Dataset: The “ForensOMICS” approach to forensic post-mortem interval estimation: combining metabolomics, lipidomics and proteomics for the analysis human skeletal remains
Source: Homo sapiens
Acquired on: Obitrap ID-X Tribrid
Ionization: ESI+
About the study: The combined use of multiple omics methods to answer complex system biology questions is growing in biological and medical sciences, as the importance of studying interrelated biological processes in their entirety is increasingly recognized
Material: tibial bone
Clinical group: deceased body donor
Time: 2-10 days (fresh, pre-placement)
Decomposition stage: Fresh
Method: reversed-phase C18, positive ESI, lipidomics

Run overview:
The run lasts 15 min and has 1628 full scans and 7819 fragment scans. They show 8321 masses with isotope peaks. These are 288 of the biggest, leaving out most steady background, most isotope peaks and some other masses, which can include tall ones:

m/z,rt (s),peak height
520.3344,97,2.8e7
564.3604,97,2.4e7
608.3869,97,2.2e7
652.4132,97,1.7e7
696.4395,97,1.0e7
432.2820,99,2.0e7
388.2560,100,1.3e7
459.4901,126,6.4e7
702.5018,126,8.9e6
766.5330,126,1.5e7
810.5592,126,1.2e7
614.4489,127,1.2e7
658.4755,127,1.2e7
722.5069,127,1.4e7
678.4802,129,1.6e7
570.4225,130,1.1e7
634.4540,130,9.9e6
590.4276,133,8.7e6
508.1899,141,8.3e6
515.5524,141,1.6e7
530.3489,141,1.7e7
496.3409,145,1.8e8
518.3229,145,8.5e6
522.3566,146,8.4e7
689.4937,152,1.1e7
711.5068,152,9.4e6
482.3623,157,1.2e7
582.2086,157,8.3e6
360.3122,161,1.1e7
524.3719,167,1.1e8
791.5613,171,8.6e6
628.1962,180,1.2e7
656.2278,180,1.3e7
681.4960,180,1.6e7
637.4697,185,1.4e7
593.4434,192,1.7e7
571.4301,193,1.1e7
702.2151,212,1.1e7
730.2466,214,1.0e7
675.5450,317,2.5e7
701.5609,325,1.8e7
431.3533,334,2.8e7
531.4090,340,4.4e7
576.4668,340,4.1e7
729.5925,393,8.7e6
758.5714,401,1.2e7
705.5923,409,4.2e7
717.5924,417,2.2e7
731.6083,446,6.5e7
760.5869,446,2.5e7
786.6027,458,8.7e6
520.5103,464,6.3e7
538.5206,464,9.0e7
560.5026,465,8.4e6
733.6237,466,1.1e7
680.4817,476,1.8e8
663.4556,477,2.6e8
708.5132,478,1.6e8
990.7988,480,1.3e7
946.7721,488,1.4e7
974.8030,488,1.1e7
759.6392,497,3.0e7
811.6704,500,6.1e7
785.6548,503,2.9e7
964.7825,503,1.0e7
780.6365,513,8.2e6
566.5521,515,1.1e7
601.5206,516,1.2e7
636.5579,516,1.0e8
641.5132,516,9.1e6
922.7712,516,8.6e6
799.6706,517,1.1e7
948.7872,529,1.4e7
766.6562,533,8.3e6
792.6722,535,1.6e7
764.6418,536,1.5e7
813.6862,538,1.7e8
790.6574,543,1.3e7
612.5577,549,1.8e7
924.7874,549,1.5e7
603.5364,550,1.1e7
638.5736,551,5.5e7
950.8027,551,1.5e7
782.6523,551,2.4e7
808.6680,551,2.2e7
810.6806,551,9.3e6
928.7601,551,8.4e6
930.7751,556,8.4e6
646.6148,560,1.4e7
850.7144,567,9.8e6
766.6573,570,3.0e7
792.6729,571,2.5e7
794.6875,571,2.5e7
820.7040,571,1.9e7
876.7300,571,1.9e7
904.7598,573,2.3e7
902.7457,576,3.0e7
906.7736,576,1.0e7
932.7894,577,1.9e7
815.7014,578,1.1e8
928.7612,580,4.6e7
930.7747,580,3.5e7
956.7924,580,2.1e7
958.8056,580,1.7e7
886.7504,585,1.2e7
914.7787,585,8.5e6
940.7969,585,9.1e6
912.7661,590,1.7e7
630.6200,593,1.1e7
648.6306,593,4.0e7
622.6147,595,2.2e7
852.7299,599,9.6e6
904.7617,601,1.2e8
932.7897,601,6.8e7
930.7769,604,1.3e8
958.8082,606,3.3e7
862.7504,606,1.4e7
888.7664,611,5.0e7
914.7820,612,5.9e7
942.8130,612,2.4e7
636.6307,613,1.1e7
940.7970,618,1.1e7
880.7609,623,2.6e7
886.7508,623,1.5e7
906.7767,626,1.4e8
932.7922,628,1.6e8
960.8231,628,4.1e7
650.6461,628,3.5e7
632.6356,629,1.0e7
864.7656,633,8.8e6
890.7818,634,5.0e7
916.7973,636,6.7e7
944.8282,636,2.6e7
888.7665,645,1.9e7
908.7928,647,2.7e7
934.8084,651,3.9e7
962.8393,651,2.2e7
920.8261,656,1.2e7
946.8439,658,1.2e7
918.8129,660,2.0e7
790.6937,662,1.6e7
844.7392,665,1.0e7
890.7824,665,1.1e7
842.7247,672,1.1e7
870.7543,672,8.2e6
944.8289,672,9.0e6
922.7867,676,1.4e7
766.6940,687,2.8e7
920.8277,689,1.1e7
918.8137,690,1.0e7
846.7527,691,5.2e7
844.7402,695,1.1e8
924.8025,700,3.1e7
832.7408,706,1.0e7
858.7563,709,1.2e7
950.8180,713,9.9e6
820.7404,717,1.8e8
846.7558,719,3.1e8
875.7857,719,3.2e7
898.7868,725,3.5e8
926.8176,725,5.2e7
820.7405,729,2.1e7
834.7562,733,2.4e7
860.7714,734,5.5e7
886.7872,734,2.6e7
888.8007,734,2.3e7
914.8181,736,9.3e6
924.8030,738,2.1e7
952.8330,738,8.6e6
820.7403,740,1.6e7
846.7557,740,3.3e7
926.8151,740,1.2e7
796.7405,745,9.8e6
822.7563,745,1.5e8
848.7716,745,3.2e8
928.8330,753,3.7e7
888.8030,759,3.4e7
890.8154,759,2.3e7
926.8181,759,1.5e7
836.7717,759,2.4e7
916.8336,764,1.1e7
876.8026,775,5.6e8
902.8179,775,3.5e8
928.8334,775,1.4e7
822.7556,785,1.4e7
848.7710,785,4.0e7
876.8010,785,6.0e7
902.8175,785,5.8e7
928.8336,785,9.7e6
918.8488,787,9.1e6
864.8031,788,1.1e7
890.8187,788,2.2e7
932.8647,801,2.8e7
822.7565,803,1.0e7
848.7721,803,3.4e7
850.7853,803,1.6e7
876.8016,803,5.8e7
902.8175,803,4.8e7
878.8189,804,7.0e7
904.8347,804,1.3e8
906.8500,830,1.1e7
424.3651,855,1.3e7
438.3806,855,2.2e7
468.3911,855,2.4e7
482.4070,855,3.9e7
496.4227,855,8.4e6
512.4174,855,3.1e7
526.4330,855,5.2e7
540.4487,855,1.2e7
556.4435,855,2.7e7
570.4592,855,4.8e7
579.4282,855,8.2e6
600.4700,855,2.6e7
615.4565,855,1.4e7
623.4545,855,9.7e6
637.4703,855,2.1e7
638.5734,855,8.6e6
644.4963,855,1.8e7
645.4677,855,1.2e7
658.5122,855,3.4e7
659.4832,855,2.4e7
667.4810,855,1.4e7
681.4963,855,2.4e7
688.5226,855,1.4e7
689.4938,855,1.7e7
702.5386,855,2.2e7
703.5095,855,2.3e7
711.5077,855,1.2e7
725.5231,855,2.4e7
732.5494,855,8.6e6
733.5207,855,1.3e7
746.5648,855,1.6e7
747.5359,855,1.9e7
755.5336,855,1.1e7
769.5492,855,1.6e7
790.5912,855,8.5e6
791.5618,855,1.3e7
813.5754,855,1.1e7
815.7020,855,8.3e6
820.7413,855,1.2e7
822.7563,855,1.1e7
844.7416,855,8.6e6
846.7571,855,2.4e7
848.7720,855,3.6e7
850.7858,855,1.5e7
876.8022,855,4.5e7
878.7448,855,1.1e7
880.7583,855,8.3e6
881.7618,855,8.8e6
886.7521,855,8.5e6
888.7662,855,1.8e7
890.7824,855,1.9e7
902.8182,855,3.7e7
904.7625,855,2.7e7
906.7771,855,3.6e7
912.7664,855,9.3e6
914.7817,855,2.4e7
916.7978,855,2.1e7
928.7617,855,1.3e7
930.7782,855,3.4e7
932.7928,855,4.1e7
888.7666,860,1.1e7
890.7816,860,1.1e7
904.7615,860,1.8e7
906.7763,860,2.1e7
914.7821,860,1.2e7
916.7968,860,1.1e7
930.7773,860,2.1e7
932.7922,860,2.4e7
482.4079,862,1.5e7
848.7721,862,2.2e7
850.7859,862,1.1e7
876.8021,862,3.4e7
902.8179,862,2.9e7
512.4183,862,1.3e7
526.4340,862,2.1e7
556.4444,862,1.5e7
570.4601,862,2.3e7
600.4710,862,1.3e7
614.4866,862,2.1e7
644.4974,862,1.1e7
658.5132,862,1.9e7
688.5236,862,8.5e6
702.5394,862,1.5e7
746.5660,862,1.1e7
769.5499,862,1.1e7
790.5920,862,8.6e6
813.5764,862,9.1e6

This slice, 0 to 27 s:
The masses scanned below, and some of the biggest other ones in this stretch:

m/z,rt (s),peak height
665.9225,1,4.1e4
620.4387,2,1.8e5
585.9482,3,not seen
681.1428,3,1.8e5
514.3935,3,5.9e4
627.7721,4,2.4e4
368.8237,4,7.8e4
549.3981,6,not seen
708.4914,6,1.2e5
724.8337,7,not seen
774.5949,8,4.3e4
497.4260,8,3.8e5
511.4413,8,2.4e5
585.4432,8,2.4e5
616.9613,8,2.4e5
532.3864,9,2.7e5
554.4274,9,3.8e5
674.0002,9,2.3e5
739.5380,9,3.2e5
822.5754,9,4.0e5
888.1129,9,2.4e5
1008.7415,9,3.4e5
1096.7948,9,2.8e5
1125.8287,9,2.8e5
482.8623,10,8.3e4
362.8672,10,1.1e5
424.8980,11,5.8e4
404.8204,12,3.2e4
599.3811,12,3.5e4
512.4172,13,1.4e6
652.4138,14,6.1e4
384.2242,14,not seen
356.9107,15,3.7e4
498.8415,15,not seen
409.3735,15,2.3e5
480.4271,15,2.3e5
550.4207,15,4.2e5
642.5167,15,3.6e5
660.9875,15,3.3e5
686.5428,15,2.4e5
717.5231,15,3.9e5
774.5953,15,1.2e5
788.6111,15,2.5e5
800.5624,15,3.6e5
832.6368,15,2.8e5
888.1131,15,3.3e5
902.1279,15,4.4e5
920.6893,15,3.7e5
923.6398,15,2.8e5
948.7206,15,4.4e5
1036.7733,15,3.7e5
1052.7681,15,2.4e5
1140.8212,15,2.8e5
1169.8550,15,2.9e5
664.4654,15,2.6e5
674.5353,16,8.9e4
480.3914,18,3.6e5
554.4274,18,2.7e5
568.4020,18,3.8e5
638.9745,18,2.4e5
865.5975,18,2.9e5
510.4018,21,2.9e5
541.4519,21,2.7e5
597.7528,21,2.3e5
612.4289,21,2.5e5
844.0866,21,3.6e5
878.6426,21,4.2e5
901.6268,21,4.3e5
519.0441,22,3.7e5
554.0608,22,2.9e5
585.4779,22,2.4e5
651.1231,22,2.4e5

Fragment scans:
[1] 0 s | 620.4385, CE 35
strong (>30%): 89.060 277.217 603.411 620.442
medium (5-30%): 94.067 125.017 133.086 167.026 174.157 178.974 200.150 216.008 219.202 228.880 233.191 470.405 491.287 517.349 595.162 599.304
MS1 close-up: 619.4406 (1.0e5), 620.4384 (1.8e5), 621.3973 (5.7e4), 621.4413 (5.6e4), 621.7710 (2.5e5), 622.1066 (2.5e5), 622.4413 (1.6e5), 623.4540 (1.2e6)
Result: Mass differences fit NH3 to 603.411. Low-mass fragments fit 89.060 C4H9O2+. Formula: undetermined. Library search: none.

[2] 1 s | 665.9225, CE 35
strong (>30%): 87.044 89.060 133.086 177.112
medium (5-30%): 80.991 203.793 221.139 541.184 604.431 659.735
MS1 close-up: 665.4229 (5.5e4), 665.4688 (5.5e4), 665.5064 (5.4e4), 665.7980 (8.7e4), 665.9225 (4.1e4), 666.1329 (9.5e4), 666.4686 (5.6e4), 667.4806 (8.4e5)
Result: Low-mass fragments fit 89.060 C4H9O2+, 87.044 C4H7O2+. Formula: undetermined. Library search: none. The spectrum may be mixed.

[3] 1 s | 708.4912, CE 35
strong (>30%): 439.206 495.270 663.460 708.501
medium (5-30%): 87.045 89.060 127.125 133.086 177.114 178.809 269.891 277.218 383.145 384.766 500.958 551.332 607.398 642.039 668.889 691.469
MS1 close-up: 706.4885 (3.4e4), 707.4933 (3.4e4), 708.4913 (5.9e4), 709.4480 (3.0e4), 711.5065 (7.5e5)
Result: Low-mass fragments fit 89.060 C4H9O2+. Formula: undetermined. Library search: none.

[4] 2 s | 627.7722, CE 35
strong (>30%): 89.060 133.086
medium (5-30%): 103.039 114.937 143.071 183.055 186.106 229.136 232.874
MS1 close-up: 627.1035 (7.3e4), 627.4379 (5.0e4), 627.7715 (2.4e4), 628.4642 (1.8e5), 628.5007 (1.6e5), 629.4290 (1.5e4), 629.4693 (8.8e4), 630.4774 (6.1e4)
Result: Low-mass fragments fit 103.039 C4H7O3+, 89.060 C4H9O2+. Formula: undetermined. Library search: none. The spectrum may be mixed.

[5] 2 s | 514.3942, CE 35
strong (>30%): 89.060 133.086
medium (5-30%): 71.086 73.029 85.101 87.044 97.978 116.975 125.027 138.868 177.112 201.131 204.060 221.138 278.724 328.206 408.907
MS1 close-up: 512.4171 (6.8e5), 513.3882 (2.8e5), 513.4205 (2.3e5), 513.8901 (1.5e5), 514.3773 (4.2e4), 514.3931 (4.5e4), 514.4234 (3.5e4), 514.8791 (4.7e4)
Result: Low-mass fragments fit 89.060 C4H9O2+, 87.044 C4H7O2+, 85.101 C6H13+, 73.029 C3H5O2+, 71.086 C5H11+. Formula: undetermined. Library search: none. The spectrum may be mixed.

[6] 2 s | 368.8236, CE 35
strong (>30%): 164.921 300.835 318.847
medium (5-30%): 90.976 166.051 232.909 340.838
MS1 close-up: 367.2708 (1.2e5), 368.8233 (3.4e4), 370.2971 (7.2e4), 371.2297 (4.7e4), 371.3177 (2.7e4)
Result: Likely inorganic or metal-containing ion. Estimated probability 0.80.

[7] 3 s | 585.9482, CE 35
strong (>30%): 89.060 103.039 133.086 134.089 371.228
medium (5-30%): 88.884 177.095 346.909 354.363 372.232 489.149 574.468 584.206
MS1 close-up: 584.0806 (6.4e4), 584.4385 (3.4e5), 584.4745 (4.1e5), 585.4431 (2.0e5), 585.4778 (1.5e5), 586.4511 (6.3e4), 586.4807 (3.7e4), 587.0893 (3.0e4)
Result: Low-mass fragments fit 103.039 C4H7O3+, 89.060 C4H9O2+. Formula: undetermined. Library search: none.

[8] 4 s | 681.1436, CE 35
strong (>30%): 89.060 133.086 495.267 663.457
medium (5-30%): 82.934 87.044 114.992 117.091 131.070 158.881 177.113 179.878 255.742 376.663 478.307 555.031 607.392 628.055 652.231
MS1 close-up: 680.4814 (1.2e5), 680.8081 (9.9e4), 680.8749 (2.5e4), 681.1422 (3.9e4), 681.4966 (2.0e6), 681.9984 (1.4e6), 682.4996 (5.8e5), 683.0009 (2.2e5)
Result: Low-mass fragments fit 131.070 C6H11O3+, 117.091 C6H13O2+, 89.060 C4H9O2+, 87.044 C4H7O2+. Formula: undetermined. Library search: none. The spectrum may be mixed.

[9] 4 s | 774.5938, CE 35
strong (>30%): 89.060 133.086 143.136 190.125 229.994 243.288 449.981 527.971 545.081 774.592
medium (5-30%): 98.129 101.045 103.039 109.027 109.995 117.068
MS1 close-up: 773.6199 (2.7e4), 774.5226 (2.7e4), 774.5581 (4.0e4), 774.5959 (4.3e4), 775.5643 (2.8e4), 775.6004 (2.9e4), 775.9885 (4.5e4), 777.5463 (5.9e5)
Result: Ion formula probably C39H84NO13+. This scan alone may not settle the call. The spectrum may be mixed.

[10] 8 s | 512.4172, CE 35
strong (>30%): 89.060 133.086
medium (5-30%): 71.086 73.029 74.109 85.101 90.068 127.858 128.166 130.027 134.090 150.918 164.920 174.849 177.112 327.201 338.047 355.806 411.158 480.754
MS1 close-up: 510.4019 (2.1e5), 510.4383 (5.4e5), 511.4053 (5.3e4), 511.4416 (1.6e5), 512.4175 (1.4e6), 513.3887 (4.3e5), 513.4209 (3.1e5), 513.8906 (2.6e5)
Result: Tentatively Dodecylheptaglycol, CCCCCCCCCCCCOCCOCCOCCOCCOCCOCCOCCO or a related isomer (C26H54O8, [M+NH4]+). Estimated probability 0.51. Class: Organooxygen compounds.
Candidates for C26H54O8 [M+NH4]+, with the chance of each: Dodecylheptaglycol, CCCCCCCCCCCCOCCOCCOCCOCCOCCOCCOCCO: 46%; other: 54%
Peak formulas, by exact mass: 71.086 C5H11+; 73.029 C3H5O2+; 85.101 C6H13+; 89.060 C4H9O2+; 177.112 C8H17O4+; 327.201 C14H31O8+

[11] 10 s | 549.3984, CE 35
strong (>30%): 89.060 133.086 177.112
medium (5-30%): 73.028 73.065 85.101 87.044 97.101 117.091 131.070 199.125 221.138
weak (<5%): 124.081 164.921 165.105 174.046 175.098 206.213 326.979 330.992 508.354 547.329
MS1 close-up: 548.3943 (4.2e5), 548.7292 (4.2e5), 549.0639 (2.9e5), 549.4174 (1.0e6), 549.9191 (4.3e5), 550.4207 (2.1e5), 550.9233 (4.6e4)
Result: Low-mass fragments fit 131.070 C6H11O3+, 117.091 C6H13O2+, 97.101 C7H13+, 89.060 C4H9O2+, 87.044 C4H7O2+, 85.101 C6H13+, 73.065 C4H9O+, 73.028 C3H5O2+. Formula: undetermined. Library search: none.

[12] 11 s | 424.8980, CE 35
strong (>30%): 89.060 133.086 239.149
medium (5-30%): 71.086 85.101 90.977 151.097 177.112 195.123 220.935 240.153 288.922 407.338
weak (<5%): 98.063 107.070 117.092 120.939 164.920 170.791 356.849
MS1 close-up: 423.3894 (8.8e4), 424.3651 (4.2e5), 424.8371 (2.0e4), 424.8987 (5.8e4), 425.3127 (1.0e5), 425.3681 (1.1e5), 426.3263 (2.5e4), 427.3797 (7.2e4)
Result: Low-mass fragments fit 151.097 C6H15O4+, 89.060 C4H9O2+, 85.101 C6H13+, 71.086 C5H11+. Formula: undetermined. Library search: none. The spectrum may be mixed.

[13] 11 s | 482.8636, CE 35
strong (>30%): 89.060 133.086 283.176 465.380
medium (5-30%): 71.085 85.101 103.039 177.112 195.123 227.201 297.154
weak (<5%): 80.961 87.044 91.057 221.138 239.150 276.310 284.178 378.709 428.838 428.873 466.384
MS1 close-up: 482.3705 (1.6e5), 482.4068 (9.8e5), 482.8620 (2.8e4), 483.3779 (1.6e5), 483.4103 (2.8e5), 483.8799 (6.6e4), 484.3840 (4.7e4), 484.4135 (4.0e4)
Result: Low-mass fragments fit 103.039 C4H7O3+, 89.060 C4H9O2+, 85.101 C6H13+, 71.085 C5H11+. Formula: undetermined. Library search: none. The spectrum may be mixed.

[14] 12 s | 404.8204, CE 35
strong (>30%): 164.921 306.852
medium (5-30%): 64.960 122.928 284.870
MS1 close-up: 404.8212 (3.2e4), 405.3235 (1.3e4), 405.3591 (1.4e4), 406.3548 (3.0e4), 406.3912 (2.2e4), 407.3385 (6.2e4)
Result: Likely inorganic or metal-containing ion. Estimated probability 0.80.

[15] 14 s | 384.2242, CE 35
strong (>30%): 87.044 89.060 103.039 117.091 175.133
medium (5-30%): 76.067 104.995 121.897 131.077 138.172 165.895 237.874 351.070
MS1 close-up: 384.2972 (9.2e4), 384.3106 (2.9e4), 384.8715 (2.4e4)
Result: Ion formula probably C16H34NO9+. This spectrum alone may not be enough to confirm it. Estimated probability 0.64.
Candidates for C16H30O9 [M+NH4]+, with the chance of each: CCOC(=O)CCOCCOCCOCCOCCOCC(=O)OC: 34%; other: 66%
Peak formulas, by exact mass: 87.044 C4H7O2+; 89.060 C4H9O2+; 103.039 C4H7O3+; 117.091 C6H13O2+; 175.133 C9H19O3+

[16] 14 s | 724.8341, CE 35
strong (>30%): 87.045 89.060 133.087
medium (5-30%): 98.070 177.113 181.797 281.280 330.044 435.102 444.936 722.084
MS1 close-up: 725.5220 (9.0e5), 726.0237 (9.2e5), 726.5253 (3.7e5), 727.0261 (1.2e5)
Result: Low-mass fragments fit 89.060 C4H9O2+, 87.045 C4H7O2+. Formula: undetermined. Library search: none.

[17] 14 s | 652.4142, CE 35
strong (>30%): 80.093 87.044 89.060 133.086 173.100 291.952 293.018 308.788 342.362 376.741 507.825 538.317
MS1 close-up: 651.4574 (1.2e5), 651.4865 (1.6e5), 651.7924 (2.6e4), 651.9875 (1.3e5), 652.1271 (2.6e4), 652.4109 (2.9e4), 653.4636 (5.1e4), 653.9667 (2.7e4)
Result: Tentatively HO-PEG14-OH, OCCOCCOCCOCCOCCOCCOCCOCCOCCOCCOCCOCCOCCOCCO (C28H58O15, [M+NH4]+). The spectrum may be mixed.

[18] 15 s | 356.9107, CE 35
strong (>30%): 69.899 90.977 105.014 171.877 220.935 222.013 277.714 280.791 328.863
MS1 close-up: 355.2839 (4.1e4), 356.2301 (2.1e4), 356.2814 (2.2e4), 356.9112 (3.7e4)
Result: Likely inorganic or metal-containing ion. Estimated probability 0.65.

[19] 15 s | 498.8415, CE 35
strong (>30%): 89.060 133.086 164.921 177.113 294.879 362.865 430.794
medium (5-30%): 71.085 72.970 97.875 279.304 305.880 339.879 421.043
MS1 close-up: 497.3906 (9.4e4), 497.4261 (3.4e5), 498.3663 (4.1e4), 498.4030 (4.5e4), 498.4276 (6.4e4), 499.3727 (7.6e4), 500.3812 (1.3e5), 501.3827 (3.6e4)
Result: Low-mass fragments fit 89.060 C4H9O2+, 71.085 C5H11+. Formula: undetermined. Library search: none.

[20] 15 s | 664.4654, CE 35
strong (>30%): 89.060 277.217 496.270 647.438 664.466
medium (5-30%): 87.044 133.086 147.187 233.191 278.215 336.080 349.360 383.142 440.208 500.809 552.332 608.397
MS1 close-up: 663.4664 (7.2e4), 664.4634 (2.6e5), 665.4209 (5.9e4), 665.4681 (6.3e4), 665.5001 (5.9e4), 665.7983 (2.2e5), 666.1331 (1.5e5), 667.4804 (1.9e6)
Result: Ion formula probably C34H66NO11+. This spectrum alone may not be enough to confirm it. Estimated probability 0.54.
Peak formulas, by exact mass: 87.044 C4H7O2+; 89.060 C4H9O2+; 233.191 C16H25O+; 277.217 C18H29O2+; 647.438 C34H63O11+ (NH3 lost); 664.466 C34H66NO11+ (precursor)

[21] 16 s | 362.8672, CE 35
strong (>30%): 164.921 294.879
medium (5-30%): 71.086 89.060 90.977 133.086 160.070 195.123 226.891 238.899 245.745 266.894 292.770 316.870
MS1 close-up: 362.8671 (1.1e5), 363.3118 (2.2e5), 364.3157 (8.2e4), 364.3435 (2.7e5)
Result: Likely inorganic or metal-containing ion. Estimated probability 0.80. The spectrum may be mixed.

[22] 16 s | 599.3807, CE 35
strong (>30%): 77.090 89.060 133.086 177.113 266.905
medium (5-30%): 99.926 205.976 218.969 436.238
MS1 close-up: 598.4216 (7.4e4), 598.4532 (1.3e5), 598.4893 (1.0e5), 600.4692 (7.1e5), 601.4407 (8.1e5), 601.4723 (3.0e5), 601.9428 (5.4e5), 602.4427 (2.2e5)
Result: Ion formula probably C32H55O10+. Estimated probability 0.50.
Candidates for C32H54O10 [M+H]+, with the chance of each: CCCCCCCCCCc1ccc(OCC2COCCOCCOCCOCCOCCOCCO2)c(C(=O)O)c1: 12%; other: 88%
Peak formulas, by exact mass: 89.060 C4H9O2+; 177.113 C8H17O4+

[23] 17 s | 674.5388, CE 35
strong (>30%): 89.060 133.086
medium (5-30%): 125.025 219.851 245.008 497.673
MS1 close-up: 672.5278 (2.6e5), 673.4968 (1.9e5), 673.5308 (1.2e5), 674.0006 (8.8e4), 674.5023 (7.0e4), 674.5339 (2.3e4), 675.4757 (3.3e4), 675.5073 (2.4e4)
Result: Low-mass fragments fit 89.060 C4H9O2+. Formula: undetermined. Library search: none. The spectrum may be mixed.

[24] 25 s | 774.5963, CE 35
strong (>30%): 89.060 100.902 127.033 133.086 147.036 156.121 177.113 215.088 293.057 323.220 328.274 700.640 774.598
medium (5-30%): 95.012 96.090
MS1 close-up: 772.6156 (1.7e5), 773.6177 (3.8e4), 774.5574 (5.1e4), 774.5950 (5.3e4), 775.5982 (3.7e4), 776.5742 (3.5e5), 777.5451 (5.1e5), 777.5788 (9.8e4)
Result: Ion formula probably C39H84NO13+. This scan alone may not settle the call.

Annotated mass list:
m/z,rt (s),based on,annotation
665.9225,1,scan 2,unknown
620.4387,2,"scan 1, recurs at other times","unknown (perhaps background, or a peak's tail)"
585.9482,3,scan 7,unknown
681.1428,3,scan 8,unknown
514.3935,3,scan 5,unknown
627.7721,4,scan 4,unknown
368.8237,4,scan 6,probably an inorganic or metal-containing ion
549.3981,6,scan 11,unknown
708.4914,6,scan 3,unknown
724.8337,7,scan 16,unknown
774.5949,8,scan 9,tentatively C39H84NO13+ (the spectrum may be mixed)
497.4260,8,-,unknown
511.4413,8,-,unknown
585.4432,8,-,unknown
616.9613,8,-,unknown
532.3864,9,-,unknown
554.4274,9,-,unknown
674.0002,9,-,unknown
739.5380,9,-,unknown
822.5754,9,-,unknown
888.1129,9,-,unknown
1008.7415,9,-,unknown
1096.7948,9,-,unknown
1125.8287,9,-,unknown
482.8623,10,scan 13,unknown
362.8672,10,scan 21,probably an inorganic or metal-containing ion
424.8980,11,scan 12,unknown
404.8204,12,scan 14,probably an inorganic or metal-containing ion
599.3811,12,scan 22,tentatively C32H55O10+
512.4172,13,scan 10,"tentatively Dodecylheptaglycol or an isomer, C26H54O8 [M+NH4]+, usually a lab contaminant"
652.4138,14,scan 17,"tentatively HO-PEG14-OH, C28H58O15 [M+NH4]+ (the spectrum may be mixed), usually a lab contaminant"
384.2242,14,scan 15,"tentatively C16H34NO9+ (not in the survey scan, so doubtful)"
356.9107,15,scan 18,probably an inorganic or metal-containing ion
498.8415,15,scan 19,unknown
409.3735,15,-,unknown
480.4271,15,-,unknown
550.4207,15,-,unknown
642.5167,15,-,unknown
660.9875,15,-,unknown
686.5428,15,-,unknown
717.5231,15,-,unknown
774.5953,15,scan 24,tentatively C39H84NO13+
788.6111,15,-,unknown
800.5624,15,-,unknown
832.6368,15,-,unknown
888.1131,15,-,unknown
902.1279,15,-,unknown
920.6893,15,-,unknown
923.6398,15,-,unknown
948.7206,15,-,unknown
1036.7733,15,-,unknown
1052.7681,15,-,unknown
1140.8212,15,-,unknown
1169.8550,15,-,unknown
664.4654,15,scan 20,tentatively C34H66NO11+
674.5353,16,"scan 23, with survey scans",probably an isotope peak of 673.5308
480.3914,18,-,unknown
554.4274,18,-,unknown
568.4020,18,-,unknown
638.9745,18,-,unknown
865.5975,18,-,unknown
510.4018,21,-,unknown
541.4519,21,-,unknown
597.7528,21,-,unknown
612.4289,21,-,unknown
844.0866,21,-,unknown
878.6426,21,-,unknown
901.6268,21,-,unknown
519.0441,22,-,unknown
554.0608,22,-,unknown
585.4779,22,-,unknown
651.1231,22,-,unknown